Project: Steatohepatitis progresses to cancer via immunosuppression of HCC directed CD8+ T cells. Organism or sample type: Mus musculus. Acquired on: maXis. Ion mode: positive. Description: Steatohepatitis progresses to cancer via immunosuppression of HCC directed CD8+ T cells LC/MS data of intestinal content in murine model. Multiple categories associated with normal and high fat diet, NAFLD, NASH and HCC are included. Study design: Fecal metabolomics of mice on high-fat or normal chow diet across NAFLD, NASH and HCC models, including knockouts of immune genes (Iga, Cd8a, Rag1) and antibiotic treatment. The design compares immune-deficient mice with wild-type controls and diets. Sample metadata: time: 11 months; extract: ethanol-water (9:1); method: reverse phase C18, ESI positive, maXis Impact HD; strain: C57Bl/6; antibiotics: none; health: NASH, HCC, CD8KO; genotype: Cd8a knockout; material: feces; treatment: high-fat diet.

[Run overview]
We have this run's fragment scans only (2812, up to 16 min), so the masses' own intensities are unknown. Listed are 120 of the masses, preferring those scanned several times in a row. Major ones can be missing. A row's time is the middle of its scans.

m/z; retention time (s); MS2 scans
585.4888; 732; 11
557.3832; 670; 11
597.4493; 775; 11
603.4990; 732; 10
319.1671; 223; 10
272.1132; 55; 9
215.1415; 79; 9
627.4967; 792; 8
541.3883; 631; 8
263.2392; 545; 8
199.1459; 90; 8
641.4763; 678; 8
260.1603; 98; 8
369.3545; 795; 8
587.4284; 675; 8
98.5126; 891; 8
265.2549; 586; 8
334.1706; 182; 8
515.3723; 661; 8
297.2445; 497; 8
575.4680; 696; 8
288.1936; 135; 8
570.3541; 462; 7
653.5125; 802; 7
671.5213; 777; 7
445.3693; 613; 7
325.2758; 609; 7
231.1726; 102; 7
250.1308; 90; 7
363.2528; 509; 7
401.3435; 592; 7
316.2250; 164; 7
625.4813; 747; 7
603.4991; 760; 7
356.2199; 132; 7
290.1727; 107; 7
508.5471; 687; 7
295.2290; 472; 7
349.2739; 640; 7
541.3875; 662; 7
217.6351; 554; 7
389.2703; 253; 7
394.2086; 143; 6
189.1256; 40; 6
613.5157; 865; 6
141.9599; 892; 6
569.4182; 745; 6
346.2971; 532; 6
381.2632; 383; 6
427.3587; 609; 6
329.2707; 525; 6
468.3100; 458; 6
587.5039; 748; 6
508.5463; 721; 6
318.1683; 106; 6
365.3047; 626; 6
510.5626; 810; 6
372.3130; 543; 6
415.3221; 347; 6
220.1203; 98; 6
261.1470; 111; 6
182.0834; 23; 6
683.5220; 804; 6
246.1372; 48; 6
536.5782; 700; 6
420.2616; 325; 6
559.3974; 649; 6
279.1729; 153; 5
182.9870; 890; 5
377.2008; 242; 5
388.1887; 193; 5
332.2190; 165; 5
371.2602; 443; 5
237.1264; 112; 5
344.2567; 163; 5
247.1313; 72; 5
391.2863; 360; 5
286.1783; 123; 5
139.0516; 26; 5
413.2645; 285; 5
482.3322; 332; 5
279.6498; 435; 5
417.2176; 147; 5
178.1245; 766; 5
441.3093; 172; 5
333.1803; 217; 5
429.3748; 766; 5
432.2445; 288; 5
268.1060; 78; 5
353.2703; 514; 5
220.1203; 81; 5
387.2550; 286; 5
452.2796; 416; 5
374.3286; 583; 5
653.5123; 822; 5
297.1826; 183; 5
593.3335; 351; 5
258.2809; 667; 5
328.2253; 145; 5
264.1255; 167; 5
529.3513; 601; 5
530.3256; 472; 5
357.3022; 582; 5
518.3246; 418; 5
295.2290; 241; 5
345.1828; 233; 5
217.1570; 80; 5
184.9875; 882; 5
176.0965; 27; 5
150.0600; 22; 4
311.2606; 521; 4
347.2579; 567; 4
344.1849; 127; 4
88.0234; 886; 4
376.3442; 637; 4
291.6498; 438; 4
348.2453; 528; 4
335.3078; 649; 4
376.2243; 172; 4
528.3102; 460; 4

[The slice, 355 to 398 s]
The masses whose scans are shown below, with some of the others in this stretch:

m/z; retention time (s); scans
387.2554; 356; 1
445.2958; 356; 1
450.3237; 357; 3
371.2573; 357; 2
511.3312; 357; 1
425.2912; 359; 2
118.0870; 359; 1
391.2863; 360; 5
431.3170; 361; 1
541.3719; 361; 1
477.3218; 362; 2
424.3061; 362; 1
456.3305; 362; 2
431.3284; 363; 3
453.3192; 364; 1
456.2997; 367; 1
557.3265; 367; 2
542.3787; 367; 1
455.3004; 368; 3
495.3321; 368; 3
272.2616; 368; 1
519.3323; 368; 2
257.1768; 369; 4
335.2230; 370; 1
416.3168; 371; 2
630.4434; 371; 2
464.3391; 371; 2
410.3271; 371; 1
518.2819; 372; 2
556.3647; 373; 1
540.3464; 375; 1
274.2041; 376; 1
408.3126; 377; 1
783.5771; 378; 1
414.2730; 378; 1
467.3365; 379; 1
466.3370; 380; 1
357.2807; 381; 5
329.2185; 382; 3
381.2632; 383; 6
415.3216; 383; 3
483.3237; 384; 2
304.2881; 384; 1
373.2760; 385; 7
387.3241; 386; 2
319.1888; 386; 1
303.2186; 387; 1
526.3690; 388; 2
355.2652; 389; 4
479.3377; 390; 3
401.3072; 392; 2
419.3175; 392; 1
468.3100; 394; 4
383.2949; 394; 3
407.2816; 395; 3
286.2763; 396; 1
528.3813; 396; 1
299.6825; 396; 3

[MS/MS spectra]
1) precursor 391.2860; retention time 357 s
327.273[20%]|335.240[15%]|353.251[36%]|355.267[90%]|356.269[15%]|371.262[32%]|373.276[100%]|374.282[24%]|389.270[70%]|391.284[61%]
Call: Composition C24H39O4+; not identified further.

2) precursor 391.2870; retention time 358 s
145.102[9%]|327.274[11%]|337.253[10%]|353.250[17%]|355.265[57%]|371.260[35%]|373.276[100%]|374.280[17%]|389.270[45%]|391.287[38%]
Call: Composition C24H39O4+; not identified further. Estimated probability 1.00. Class: Steroids and steroid derivatives.
Fragment ions:
391.287: C24H39O4+ (precursor)
373.276: C24H37O3+ (loss of H2O)
355.265: C24H35O2+ (loss of 2 H2O)
337.253: C24H33O+ (loss of 3 H2O)
327.274: C23H35O+ (loss of CH2O2 + H2O)
145.102: C11H13+

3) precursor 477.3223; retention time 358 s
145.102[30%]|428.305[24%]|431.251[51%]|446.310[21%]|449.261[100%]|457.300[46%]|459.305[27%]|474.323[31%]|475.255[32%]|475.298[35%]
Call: Tentative composition C28H45O6+. This ion alone may not settle the call. Some main peaks are unassigned, so the spectrum may be mixed.

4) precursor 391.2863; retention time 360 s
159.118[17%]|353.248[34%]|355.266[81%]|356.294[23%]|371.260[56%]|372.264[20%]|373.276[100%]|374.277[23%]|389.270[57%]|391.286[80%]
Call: Composition C24H39O4+; not identified further.

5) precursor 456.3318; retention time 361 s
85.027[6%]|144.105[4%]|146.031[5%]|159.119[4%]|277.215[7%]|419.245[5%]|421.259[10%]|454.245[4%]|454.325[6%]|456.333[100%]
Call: Tentative composition C25H46NO6+. This scan alone may not settle the call.

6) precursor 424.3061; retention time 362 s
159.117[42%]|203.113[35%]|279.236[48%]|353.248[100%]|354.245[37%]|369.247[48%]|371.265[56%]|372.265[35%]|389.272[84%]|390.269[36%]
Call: Tentative composition C24H42NO5+. Estimated probability 0.83. Class: Steroids and steroid derivatives.
Fragment ions:
390.269: C23H36NO4+
389.272: C24H37O4+ (loss of H2O + NH3)
371.265: C24H35O3+ (loss of 2 H2O + NH3)
354.245: C23H32NO2+
353.248: C24H33O2+
279.236: C18H31O2+
159.117: C12H15+

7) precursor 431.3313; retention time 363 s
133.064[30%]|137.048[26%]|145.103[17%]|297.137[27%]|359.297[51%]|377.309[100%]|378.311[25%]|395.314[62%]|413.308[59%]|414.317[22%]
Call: Mass differences fit 2 H2O to 395.314.

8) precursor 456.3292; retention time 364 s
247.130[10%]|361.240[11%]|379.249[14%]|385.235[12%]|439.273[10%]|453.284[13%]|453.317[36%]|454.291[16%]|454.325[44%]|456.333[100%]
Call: Tentative composition C25H46NO6+. This scan alone may not settle the call.

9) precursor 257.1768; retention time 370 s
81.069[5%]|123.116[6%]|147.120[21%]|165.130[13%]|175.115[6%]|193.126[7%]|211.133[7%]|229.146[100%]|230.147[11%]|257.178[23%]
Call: Ion C14H25O4+, likely [M+H]+ of C14H24O4; structure open. Estimated probability 0.92.
Candidates for C14H24O4 [M+H]+, with the chance of each:
CCOC(=O)CCCCCCCC1CCC(=O)O1 (in silico), p=19%
something else, p=81%
Fragment ions:
257.178: C14H25O4+ (precursor)
229.146: C12H21O4+ (loss of C2H4)
211.133: C12H19O3+ (loss of C2H6O)
175.115: C12H15O+
165.130: C11H17O+ (loss of C3H8O3)
123.116: C9H15+
81.069: C6H9+

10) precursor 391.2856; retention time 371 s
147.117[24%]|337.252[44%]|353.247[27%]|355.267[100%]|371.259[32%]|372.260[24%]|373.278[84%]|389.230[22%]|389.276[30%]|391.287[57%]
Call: Composition C24H39O4+; not identified further. Estimated probability 0.99. Class: Steroids and steroid derivatives.
Fragment ions:
391.287: C24H39O4+ (precursor)
373.278: C24H37O3+ (loss of H2O)
355.267: C24H35O2+ (loss of 2 H2O)
337.252: C24H33O+ (loss of 3 H2O)
147.117: C11H15+

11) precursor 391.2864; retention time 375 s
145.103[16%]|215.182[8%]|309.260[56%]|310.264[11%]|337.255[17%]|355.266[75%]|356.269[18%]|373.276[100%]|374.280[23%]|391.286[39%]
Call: [M+H]+, C24H38O4, CC(CCC(=O)O)C1CCC2C3CCC4CC(O)CCC4(C)C3CC(=O)C12C, 12-Ketolithocholic acid [level 2].
Fragment ions:
391.286: C24H39O4+ (precursor)
373.276: C24H37O3+ (loss of H2O)
355.266: C24H35O2+ (loss of 2 H2O)
337.255: C24H33O+ (loss of 3 H2O)
309.260: C23H33+
215.182: C16H23+
145.103: C11H13+

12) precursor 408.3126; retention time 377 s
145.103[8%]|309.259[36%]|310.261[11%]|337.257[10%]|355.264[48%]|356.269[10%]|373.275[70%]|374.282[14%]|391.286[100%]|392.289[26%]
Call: Formula C24H38O4, ion [M+NH4]+. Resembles 12-Ketolithocholic acid (C1CC(O)CC2CCC3C(CC(=O)C4(C)C(C(C)CCC(=O)O)CCC34)C12C) but not peak for peak; possibly an isomer. (Lipids and lipid-like molecules / Steroids and steroid derivatives).
Fragment ions:
391.286: C24H39O4+ (loss of NH3)
373.275: C24H37O3+ (loss of H2O + NH3)
355.264: C24H35O2+ (loss of 2 H2O + NH3)
337.257: C24H33O+
309.259: C23H33+

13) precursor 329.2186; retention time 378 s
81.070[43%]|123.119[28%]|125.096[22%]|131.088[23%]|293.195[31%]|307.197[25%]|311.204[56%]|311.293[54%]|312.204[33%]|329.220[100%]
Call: Mass differences fit 2 H2O to 293.195. Low-mass fragments fit 123.119 C9H15+.

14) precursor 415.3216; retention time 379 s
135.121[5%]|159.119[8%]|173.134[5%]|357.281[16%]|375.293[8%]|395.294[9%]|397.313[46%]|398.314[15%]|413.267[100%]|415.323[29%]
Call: Tentative composition C27H43O3+.

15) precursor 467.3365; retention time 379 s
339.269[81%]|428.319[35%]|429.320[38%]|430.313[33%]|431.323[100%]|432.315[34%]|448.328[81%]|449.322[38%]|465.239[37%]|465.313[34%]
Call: Not annotated.

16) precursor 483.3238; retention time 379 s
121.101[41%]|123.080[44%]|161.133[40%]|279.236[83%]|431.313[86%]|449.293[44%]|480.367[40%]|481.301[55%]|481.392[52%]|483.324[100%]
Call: Tentative composition C22H48N2O7P+. This scan alone may not settle the call. Estimated probability 0.82.
Fragment ions:
483.324: C22H48N2O7P+ (precursor)
161.133: C12H17+
123.080: C8H11O+
121.101: C9H13+

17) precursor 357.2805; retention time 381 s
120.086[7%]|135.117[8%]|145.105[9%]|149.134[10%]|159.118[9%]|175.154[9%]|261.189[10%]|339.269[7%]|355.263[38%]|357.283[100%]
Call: Composition C24H37O2+; not identified further.

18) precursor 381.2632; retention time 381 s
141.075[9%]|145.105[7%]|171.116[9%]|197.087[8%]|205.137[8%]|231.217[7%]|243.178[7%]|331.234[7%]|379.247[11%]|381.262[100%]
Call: Tentative composition C22H37O5+. This scan alone may not settle the call.

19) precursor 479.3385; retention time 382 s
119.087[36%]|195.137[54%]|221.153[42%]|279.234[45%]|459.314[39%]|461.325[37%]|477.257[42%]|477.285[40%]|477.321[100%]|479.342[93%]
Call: Unknown.

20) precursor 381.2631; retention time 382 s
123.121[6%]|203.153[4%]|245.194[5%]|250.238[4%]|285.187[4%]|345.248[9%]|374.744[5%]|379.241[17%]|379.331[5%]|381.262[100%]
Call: Tentative composition C22H37O5+. This scan alone may not settle the call.

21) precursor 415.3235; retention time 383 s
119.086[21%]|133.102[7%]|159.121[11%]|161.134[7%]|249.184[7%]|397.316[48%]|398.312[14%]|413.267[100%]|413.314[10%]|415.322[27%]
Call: Ion C27H43O3+, likely [M+H]+ of C27H42O3; structure open.

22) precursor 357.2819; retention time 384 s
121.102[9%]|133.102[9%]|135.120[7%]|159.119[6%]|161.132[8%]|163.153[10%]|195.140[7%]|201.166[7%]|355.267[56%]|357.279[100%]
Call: Tentative composition C24H37O2+.

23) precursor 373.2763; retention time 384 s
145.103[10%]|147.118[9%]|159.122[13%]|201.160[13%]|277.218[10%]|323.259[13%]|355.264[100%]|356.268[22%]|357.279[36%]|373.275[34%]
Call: Tentative composition C24H37O3+. Estimated probability 0.83.
Fragment ions:
373.275: C24H37O3+ (precursor)
355.264: C24H35O2+ (loss of H2O)
323.259: C20H35O3+ (loss of C4H2)
277.218: C18H29O2+ (loss of C6H8O)
147.118: C11H15+
145.103: C11H13+

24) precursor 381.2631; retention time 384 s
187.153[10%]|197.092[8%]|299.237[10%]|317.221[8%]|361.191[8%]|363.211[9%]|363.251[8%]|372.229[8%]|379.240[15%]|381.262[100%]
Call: Tentative composition C22H37O5+. This scan alone may not settle the call.

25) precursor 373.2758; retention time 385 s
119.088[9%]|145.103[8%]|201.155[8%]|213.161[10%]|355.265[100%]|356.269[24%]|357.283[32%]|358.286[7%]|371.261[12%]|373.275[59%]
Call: Composition C24H37O3+; not identified further. Estimated probability 0.95. Class: Steroids and steroid derivatives.
Fragment ions:
373.275: C24H37O3+ (precursor)
355.265: C24H35O2+ (loss of H2O)
145.103: C11H13+
119.088: C9H11+

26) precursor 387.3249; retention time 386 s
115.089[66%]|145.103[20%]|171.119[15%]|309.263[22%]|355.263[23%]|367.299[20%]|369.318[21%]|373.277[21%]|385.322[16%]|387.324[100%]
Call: Tentative composition C21H43N2O4+. This scan alone may not settle the call. Estimated probability 0.85.
Fragment ions:
387.324: C21H43N2O4+ (precursor)
369.318: C21H41N2O3+ (loss of H2O)
171.119: C13H15+
145.103: C11H13+
115.089: C5H11N2O+

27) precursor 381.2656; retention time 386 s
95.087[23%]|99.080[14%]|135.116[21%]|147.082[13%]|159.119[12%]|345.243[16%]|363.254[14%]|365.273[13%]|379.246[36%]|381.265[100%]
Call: Tentative composition C22H37O5+.

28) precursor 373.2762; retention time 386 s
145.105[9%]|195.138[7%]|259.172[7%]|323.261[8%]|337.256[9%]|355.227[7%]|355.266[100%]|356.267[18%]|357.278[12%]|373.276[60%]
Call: Composition C24H37O3+; not identified further. Estimated probability 0.97.
Fragment ions:
373.276: C24H37O3+ (precursor)
355.266: C24H35O2+ (loss of H2O)
337.256: C24H33O+ (loss of 2 H2O)
323.261: C20H35O3+ (loss of C4H2)
259.172: C17H23O2+
195.138: C12H19O2+

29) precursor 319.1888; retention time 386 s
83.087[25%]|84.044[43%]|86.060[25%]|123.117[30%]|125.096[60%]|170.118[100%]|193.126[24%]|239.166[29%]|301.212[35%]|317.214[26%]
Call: Tentative composition C19H27O4+. This scan alone may not settle the call. Some main peaks are unassigned, so the spectrum may be mixed.

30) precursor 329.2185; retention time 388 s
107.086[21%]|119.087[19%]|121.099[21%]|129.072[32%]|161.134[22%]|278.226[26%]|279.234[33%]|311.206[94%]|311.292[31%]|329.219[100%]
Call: Mass differences fit H2O to 311.206.

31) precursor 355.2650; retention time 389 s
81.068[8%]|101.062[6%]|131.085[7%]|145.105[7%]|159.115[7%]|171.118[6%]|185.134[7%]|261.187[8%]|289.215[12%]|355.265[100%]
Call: Composition C24H35O2+; not identified further. Estimated probability 0.99.
Fragment ions:
355.265: C24H35O2+ (precursor)
289.215: C19H29O2+ (loss of C5H6)
261.187: C17H25O2+ (loss of C7H10)
185.134: C14H17+
171.118: C13H15+
101.062: C5H9O2+

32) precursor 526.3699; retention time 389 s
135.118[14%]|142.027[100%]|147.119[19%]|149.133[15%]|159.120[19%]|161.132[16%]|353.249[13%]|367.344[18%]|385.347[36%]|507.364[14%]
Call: Tentative composition C29H53NO5P+. Estimated probability 0.69.
Fragment ions:
385.347: C27H45O+
353.249: C17H38O5P+
161.132: C12H17+
149.133: C11H17+
147.119: C11H15+
135.118: C10H15+

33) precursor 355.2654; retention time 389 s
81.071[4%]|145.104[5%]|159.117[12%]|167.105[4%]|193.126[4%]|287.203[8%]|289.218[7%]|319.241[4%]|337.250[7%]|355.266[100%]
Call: Tentative composition C24H35O2+. Estimated probability 0.86. Class: Steroids and steroid derivatives.
Fragment ions:
355.266: C24H35O2+ (precursor)
319.241: C24H31+ (loss of 2 H2O)
289.218: C19H29O2+ (loss of C5H6)
287.203: C19H27O2+ (loss of C5H8)
193.126: C12H17O2+
159.117: C12H15+
145.104: C11H13+
81.071: C6H9+

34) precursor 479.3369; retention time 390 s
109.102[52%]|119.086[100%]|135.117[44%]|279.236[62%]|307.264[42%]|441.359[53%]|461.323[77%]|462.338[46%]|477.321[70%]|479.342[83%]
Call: No annotation.

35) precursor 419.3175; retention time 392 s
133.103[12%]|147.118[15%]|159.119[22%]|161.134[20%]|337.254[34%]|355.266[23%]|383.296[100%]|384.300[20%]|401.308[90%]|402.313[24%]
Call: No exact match. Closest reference: Muricholic acid, CC(CCC(=O)O)C1CCC2C3C(O)C(O)C4CC(O)CCC4(C)C3CCC12C ([M+H-H2O]+ 391.2843), shifted by +28.0313 (+C2H4). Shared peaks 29, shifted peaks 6. That gives C26H43O4+. The scaffold is a hypothesis.
Fragment ions:
401.308: C26H41O3+ (loss of H2O)
383.296: C26H39O2+ (loss of 2 H2O)
355.266: C24H35O2+
337.254: C24H33O+
161.134: C12H17+
159.119: C12H15+
147.118: C11H15+
133.103: C10H13+

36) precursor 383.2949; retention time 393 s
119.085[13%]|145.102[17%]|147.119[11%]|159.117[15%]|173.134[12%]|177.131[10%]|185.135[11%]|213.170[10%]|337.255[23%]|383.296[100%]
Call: Tentative composition C26H39O2+. Estimated probability 0.86.
Fragment ions:
383.296: C26H39O2+ (precursor)
337.255: C24H33O+ (loss of C2H6O)
185.135: C14H17+
177.131: C12H17O+
173.134: C13H17+
159.117: C12H15+
147.119: C11H15+
145.102: C11H13+
119.085: C9H11+

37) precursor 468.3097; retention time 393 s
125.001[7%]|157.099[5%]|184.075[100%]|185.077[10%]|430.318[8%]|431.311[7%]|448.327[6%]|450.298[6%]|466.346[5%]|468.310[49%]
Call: Tentative composition C22H47NO7P+. Estimated probability 0.89. Class: Glycerophospholipids.
Fragment ions:
468.310: C22H47NO7P+ (precursor)
450.298: C22H45NO6P+ (loss of H2O)
125.001: C2H6O4P+

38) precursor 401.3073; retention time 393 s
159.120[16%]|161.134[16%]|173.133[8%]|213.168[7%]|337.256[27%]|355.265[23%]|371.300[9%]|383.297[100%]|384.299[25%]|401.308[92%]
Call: Composition C26H41O3+; not identified further. Estimated probability 1.00.
Fragment ions:
401.308: C26H41O3+ (precursor)
383.297: C26H39O2+ (loss of H2O)
371.300: C25H39O2+ (loss of CH2O)
355.265: C24H35O2+ (loss of C2H6O)
337.256: C24H33O+
213.168: C16H21+
173.133: C13H17+
161.134: C12H17+
159.120: C12H15+

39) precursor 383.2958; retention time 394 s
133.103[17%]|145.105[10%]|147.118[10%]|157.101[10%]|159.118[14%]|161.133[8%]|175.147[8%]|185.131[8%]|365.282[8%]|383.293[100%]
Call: Tentative composition C26H39O2+.

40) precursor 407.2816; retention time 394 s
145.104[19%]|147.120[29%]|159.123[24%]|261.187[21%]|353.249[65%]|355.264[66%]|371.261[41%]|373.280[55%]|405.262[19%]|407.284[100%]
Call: Ion C24H39O5+, likely [M+H]+ of C24H38O5; structure open.

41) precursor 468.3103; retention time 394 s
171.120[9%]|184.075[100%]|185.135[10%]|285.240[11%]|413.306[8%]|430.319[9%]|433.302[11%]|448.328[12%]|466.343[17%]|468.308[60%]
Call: Tentative composition C22H47NO7P+. Estimated probability 0.89. Class: Glycerophospholipids.
Fragment ions:
468.308: C22H47NO7P+ (precursor)
413.306: C20H46O6P+ (loss of C2HNO)
185.135: C14H17+

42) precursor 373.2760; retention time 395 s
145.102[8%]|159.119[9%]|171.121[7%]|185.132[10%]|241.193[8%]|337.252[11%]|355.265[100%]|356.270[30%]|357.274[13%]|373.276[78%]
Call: Composition C24H37O3+; not identified further. Estimated probability 0.99. Class: Steroids and steroid derivatives.
Fragment ions:
373.276: C24H37O3+ (precursor)
355.265: C24H35O2+ (loss of H2O)
337.252: C24H33O+ (loss of 2 H2O)
185.132: C14H17+
159.119: C12H15+
145.102: C11H13+

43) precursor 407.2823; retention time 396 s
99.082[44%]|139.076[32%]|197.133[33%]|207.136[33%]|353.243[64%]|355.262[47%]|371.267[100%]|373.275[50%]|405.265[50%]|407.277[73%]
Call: Tentative composition C24H39O5+.

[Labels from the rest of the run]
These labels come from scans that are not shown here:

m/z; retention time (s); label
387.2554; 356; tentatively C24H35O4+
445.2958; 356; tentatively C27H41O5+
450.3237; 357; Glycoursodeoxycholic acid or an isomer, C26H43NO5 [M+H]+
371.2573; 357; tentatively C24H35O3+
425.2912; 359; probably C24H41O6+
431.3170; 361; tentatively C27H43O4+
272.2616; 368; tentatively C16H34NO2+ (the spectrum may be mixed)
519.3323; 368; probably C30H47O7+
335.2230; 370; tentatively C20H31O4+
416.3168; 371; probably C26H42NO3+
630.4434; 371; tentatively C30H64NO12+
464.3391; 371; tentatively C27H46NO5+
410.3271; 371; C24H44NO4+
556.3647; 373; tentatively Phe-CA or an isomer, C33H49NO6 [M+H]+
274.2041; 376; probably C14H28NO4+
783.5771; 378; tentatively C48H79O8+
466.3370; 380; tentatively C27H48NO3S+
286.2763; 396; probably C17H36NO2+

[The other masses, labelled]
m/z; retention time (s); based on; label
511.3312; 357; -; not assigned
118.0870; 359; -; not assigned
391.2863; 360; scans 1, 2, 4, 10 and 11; putatively 12-Ketolithocholic acid, C24H38O4 [M+H]+
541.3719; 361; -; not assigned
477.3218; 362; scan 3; tentatively C28H45O6+ (the spectrum may be mixed)
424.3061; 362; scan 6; tentatively C24H42NO5+
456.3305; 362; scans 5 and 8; tentatively C25H46NO6+
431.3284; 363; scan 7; not assigned
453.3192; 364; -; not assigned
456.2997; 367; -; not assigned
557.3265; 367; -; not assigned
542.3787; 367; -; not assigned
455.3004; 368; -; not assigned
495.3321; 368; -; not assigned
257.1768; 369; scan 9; probably C14H24O4 [M+H]+
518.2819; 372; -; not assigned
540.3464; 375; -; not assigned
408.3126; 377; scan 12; tentatively 12-Ketolithocholic acid or an isomer, C24H38O4 [M+NH4]+
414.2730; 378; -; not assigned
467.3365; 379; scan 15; not assigned
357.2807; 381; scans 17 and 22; probably C24H37O2+
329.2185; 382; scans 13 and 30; not assigned
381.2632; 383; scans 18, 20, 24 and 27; tentatively C22H37O5+
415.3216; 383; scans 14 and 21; probably C27H42O3 [M+H]+
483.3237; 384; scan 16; tentatively C22H48N2O7P+
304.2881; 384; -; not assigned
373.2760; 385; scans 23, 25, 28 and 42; tentatively C24H37O3+
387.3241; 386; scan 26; tentatively C21H43N2O4+
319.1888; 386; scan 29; tentatively C19H27O4+ (the spectrum may be mixed)
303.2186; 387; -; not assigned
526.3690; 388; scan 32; tentatively C29H53NO5P+
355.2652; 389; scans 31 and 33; C24H35O2+
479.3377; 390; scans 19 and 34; not assigned
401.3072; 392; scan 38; C26H41O3+
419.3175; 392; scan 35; C26H43O4+
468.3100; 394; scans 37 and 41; tentatively C22H47NO7P+
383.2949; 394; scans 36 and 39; tentatively C26H39O2+
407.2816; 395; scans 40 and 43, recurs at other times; probably C24H38O5 [M+H]+ (perhaps background, or a peak's tail)
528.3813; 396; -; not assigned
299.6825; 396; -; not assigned